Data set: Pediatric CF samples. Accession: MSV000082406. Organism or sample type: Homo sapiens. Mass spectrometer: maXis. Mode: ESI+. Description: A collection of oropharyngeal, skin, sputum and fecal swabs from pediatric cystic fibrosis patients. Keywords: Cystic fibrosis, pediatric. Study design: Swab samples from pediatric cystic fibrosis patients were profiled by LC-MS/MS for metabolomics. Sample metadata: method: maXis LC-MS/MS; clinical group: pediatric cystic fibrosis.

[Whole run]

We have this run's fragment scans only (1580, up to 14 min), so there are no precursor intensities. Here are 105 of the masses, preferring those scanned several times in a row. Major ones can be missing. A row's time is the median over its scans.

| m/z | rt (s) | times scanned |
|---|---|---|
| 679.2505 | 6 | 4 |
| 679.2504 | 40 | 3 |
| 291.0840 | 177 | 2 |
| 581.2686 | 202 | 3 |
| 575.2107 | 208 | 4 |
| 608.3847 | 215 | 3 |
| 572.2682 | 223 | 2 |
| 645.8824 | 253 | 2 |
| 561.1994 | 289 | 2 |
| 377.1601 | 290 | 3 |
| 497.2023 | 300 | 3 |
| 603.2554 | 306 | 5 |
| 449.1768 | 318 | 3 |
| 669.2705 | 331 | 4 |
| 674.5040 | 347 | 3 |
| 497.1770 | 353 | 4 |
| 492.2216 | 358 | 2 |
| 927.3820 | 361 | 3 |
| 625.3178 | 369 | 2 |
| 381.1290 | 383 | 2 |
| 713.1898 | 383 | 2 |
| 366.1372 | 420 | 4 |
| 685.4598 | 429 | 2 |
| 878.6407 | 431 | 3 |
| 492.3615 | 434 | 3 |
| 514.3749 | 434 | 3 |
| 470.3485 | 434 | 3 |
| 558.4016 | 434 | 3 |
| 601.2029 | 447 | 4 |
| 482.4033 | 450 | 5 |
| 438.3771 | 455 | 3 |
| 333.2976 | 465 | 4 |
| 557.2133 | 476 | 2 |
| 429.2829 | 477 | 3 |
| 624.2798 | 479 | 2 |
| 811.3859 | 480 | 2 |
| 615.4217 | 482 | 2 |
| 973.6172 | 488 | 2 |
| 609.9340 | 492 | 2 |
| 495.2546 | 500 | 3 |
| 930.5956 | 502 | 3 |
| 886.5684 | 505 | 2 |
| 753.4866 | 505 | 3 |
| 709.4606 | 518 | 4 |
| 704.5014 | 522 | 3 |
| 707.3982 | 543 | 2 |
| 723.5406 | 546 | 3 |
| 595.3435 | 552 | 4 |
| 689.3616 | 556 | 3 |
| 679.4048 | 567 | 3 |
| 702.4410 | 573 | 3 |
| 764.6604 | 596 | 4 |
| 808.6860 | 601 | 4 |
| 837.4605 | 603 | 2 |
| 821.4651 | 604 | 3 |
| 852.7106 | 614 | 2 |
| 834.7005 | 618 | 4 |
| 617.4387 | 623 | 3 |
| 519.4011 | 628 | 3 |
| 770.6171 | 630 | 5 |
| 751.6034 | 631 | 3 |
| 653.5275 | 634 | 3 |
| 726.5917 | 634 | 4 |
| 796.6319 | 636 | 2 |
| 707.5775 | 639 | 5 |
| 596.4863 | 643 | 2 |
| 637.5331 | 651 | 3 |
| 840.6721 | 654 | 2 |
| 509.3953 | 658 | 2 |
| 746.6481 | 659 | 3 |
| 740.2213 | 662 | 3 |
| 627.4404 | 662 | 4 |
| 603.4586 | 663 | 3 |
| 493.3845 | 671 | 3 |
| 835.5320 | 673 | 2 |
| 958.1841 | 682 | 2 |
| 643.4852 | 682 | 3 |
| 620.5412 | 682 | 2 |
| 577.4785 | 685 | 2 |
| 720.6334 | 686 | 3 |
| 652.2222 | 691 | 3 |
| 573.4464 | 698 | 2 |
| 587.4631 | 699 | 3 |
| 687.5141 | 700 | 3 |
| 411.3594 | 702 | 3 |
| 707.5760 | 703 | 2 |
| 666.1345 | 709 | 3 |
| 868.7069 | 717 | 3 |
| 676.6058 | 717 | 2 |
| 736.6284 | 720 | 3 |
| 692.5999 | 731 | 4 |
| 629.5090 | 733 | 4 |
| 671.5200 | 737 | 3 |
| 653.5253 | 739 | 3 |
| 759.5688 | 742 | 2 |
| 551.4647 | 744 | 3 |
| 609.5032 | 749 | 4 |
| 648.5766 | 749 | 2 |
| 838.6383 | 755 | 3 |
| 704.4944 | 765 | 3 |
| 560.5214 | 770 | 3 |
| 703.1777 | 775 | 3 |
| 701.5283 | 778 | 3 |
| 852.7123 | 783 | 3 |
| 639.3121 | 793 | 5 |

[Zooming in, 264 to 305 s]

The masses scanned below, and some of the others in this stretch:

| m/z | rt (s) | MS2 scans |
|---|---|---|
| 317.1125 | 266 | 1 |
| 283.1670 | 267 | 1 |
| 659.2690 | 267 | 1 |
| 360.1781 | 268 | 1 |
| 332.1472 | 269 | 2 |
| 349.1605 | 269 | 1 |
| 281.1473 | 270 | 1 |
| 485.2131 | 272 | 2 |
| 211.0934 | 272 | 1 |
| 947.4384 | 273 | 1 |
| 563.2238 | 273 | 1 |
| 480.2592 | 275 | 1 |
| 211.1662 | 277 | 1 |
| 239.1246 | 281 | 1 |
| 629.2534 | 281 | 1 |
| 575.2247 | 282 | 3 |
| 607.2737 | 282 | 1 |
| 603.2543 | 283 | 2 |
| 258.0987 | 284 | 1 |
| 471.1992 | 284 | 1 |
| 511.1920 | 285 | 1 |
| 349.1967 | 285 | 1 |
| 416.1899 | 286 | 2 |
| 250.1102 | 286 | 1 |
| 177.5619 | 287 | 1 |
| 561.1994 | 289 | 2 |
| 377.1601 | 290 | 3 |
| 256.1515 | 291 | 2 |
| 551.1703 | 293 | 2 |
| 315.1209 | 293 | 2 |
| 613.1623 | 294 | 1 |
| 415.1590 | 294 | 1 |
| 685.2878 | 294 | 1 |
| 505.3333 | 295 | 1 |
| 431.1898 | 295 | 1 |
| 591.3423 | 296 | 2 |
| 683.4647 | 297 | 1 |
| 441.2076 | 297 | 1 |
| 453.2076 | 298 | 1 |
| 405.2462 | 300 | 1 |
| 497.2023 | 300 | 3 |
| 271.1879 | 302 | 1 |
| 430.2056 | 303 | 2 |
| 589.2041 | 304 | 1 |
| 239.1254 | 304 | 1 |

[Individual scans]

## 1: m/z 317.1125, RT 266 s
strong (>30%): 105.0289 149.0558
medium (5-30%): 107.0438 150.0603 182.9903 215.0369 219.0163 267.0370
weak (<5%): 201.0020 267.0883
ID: Ion formula probably C15H22ClO5+. This scan alone may not settle the call. Some main peaks are unassigned, so the spectrum may be mixed.

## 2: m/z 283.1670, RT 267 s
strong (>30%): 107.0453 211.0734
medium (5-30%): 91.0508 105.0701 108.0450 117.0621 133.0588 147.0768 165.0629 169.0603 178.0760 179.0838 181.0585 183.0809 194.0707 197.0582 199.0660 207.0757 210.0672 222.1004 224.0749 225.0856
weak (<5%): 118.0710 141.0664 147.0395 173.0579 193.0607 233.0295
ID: Ion formula probably C19H23O2+. This scan alone may not settle the call. Some main peaks are unassigned, so the spectrum may be mixed.

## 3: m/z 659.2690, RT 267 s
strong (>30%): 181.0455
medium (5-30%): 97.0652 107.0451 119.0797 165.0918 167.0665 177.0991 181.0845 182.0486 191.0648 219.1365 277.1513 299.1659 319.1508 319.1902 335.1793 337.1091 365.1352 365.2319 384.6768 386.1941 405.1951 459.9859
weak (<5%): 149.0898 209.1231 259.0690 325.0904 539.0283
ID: Ion formula probably C34H43O13+. This scan alone may not settle the call. Some main peaks are unassigned, so the spectrum may be mixed.

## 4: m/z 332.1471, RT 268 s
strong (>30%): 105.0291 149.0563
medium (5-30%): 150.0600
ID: The ion is C18H22NO5+. This scan alone may not settle the call. Some main peaks are unassigned, so the spectrum may be mixed.

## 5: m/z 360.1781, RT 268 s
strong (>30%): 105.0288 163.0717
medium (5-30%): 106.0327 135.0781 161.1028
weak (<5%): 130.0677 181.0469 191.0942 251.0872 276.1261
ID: Ion formula probably C20H26NO5+. This scan alone may not settle the call. Some main peaks are unassigned, so the spectrum may be mixed.

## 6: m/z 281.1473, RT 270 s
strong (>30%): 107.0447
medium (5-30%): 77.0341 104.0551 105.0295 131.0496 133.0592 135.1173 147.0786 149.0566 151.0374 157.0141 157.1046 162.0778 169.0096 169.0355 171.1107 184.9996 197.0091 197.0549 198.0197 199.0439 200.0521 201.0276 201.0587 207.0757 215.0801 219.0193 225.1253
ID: No formula scored well. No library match.

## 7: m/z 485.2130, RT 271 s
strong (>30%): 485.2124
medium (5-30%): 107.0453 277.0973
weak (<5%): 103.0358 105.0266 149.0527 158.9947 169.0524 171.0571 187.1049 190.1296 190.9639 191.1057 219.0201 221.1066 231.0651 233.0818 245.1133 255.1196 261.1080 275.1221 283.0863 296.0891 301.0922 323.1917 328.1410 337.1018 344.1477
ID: The ion is C25H34NaO8+. Another ion of the same compound would help confirm this.

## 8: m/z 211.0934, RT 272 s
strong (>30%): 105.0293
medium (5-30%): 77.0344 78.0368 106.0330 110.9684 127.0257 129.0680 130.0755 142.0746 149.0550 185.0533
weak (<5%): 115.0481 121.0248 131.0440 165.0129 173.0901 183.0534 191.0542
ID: Ion formula probably C9H16NaO4+. The call may need more than this one scan. Some main peaks are unassigned, so the spectrum may be mixed.

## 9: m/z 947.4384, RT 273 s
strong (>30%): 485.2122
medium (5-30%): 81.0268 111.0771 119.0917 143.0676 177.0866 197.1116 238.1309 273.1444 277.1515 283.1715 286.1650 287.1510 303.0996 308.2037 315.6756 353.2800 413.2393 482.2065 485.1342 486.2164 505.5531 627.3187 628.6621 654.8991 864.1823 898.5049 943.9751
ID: Ion formula probably C50H68NaO16+. This scan alone may not settle the call.
Peaks: 353.2800 C23H38NaO+; 273.1444 C15H22NaO3+; 143.0676 C5H12NaO3+; 111.0771 C5H12NaO+

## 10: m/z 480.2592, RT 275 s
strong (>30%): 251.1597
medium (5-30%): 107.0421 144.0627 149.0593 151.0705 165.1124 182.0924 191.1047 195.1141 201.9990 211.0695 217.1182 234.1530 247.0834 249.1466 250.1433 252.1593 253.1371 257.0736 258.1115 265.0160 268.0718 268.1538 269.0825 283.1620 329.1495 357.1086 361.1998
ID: Ion formula probably C25H38NO8+. This scan alone may not settle the call. Some main peaks are unassigned, so the spectrum may be mixed.

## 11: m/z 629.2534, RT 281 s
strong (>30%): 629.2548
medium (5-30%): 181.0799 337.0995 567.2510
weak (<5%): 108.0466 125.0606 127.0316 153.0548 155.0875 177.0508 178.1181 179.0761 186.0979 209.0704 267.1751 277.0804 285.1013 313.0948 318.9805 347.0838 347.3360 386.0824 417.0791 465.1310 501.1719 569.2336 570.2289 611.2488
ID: Ion formula probably C31H42NaO12+. This scan alone may not settle the call.

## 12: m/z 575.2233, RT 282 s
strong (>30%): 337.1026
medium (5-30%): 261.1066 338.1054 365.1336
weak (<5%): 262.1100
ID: Ion formula probably C31H36NaO9+.
Peaks: 365.1336 C20H22NaO5+; 337.1026 C18H18NaO5+

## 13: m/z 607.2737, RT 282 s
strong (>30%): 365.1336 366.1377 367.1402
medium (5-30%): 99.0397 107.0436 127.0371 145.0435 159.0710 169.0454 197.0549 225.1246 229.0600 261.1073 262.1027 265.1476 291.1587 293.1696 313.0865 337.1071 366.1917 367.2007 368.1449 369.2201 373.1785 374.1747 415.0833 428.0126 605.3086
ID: Ion formula probably C32H39N4O8+.
Possible structures for C32H38N4O8 [M+H]+ (probability): CN(C)c1cc(-c2ccc(CN3CCCC3)o2)c(O)c2c1CC1CC3C(N(C)C)C(=O)C(C(N)=O)=C(O)C3(O)C(=O)C1=C2O 0.37; not listed 0.63
Peaks: 374.1747 C24H24NO3+; 373.1785 C25H25O3+; 367.2007 C22H27N2O3+; 366.1917 C19H28NO6+; 366.1377 C29H18+•; 365.1336 C17H21N2O7+; 337.1071 C20H17O5+; 313.0865 C21H13O3+; 293.1696 C12H25N2O6+; 262.1027 C9H16N3O6+; 261.1073 C10H17N2O6+; 229.0600 C12H9N2O3+; 197.0549 C8H9N2O4+; 169.0454 C3H9N2O6+

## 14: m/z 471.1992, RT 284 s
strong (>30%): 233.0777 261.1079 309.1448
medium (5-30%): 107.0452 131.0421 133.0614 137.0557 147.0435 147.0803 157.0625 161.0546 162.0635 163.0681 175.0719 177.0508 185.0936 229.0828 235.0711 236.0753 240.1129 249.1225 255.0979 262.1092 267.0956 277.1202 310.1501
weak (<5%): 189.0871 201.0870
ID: Ion formula probably C24H32NaO8+. This scan alone may not settle the call.
Peaks: 309.1448 C18H22NaO3+; 277.1202 C17H18NaO2+; 261.1079 C13H18NaO4+; 255.0979 C14H16NaO3+; 235.0711 C14H12NaO2+; 233.0777 C11H14NaO4+; 229.0828 C12H14NaO3+; 201.0870 C11H14NaO2+; 189.0871 C10H14NaO2+; 185.0936 C11H14NaO+; 177.0508 C8H10NaO3+; 175.0719 C9H12NaO2+; 157.0625 C9H10NaO+; 147.0803 C10H11O+; 147.0435 C9H7O2+; 133.0614 C7H10NaO+

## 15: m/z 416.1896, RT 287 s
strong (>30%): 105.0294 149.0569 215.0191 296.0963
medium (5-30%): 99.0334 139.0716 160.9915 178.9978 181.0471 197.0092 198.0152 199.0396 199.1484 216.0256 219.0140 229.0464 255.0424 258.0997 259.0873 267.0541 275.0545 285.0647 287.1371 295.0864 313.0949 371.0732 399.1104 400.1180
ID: Ion formula probably C19H30NO9+. Some main peaks are unassigned, so the spectrum may be mixed.

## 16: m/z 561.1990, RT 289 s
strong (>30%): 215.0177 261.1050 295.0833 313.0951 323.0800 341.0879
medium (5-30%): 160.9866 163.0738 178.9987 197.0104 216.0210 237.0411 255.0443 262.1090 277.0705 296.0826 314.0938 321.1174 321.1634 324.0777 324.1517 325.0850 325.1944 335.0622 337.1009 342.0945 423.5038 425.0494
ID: Likely formula C29H28F4N2O5 ([M+H]+, ion C29H29F4N2O5+). This scan alone may not settle the call.
Possible structures for C29H28F4N2O5 [M+H]+ (probability): COCCCOC(=O)Cc1ccc(C)cc1OCc1cc(-c2ccnc(CN)c2F)c2occ(C(F)(F)F)c2c1 0.21; not listed 0.79
Peaks: 341.0879 C19H12F3N2O+; 325.1944 C22H26FO+; 277.0705 C15H10F3NO+•

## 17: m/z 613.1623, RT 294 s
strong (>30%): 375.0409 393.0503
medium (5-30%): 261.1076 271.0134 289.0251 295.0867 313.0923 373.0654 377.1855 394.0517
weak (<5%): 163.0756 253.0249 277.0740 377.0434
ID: Ranked ion formulas (unconfirmed): C27H30N2NaO13+, score 0.10. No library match.

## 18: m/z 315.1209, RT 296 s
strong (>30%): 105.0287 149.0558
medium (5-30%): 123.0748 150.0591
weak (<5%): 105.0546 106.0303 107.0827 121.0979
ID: Ion formula probably C18H19O5+. This scan alone may not settle the call. Some main peaks are unassigned, so the spectrum may be mixed.

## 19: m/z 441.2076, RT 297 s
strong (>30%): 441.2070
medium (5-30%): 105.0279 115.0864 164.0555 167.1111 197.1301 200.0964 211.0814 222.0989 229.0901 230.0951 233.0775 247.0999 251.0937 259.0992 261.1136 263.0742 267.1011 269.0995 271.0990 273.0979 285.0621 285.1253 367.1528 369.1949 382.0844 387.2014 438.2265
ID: The ion is C20H34NaO9+. Another ion of the same compound would help confirm this.

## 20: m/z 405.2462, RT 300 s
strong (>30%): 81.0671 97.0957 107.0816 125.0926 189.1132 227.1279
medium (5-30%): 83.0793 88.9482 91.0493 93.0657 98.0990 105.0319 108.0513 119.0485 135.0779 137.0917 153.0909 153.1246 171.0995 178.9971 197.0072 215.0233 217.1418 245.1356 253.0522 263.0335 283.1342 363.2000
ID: Ion formula probably C20H37O8+. Some main peaks are unassigned, so the spectrum may be mixed.

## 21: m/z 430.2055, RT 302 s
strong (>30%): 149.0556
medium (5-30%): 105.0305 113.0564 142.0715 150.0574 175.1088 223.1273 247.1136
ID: Ion formula probably C20H32NO9+. This scan alone may not settle the call. Some main peaks are unassigned, so the spectrum may be mixed.

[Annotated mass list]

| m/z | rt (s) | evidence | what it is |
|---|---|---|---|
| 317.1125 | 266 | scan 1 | tentatively C15H22ClO5+ (the spectrum may be mixed) |
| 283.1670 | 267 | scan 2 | tentatively C19H23O2+ (the spectrum may be mixed) |
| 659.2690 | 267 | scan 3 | tentatively C34H43O13+ (the spectrum may be mixed) |
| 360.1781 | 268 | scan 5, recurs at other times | tentatively C20H26NO5+ (the spectrum may be mixed) (perhaps background, or a peak's tail) |
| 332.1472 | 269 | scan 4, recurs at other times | probably C18H22NO5+ (the spectrum may be mixed) (perhaps background, or a peak's tail) |
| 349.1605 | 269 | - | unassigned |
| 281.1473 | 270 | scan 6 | unassigned |
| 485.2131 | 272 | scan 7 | probably C25H34NaO8+ |
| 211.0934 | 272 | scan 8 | tentatively C9H16NaO4+ (the spectrum may be mixed) |
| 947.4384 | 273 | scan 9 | tentatively C50H68NaO16+ |
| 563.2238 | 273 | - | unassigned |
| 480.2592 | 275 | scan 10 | tentatively C25H38NO8+ (the spectrum may be mixed) |
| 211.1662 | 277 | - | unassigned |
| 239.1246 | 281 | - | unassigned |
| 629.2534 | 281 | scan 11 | tentatively C31H42NaO12+ |
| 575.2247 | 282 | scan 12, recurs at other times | tentatively C31H36NaO9+ (perhaps background, or a peak's tail) |
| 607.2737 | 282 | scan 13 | tentatively C32H39N4O8+ |
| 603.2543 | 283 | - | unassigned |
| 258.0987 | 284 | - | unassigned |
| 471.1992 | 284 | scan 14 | tentatively C24H32NaO8+ |
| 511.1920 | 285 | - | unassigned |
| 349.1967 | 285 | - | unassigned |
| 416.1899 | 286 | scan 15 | tentatively C19H30NO9+ (the spectrum may be mixed) |
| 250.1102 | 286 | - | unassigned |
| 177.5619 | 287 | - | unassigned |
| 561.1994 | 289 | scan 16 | probably C29H28F4N2O5 [M+H]+ |
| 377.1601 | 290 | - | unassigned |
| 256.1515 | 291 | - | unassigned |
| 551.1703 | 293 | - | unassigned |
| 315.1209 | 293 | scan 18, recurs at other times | tentatively C18H19O5+ (the spectrum may be mixed) (perhaps background, or a peak's tail) |
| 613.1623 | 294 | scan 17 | unassigned |
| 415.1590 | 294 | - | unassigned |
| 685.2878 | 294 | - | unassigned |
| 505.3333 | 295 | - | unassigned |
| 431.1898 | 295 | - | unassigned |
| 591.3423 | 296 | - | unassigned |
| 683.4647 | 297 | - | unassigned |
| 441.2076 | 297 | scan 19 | probably C20H34NaO9+ |
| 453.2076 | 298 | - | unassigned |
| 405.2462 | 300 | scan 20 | tentatively C20H37O8+ (the spectrum may be mixed) |
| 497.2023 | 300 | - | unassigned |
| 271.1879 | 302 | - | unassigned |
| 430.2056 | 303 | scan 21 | tentatively C20H32NO9+ (the spectrum may be mixed) |
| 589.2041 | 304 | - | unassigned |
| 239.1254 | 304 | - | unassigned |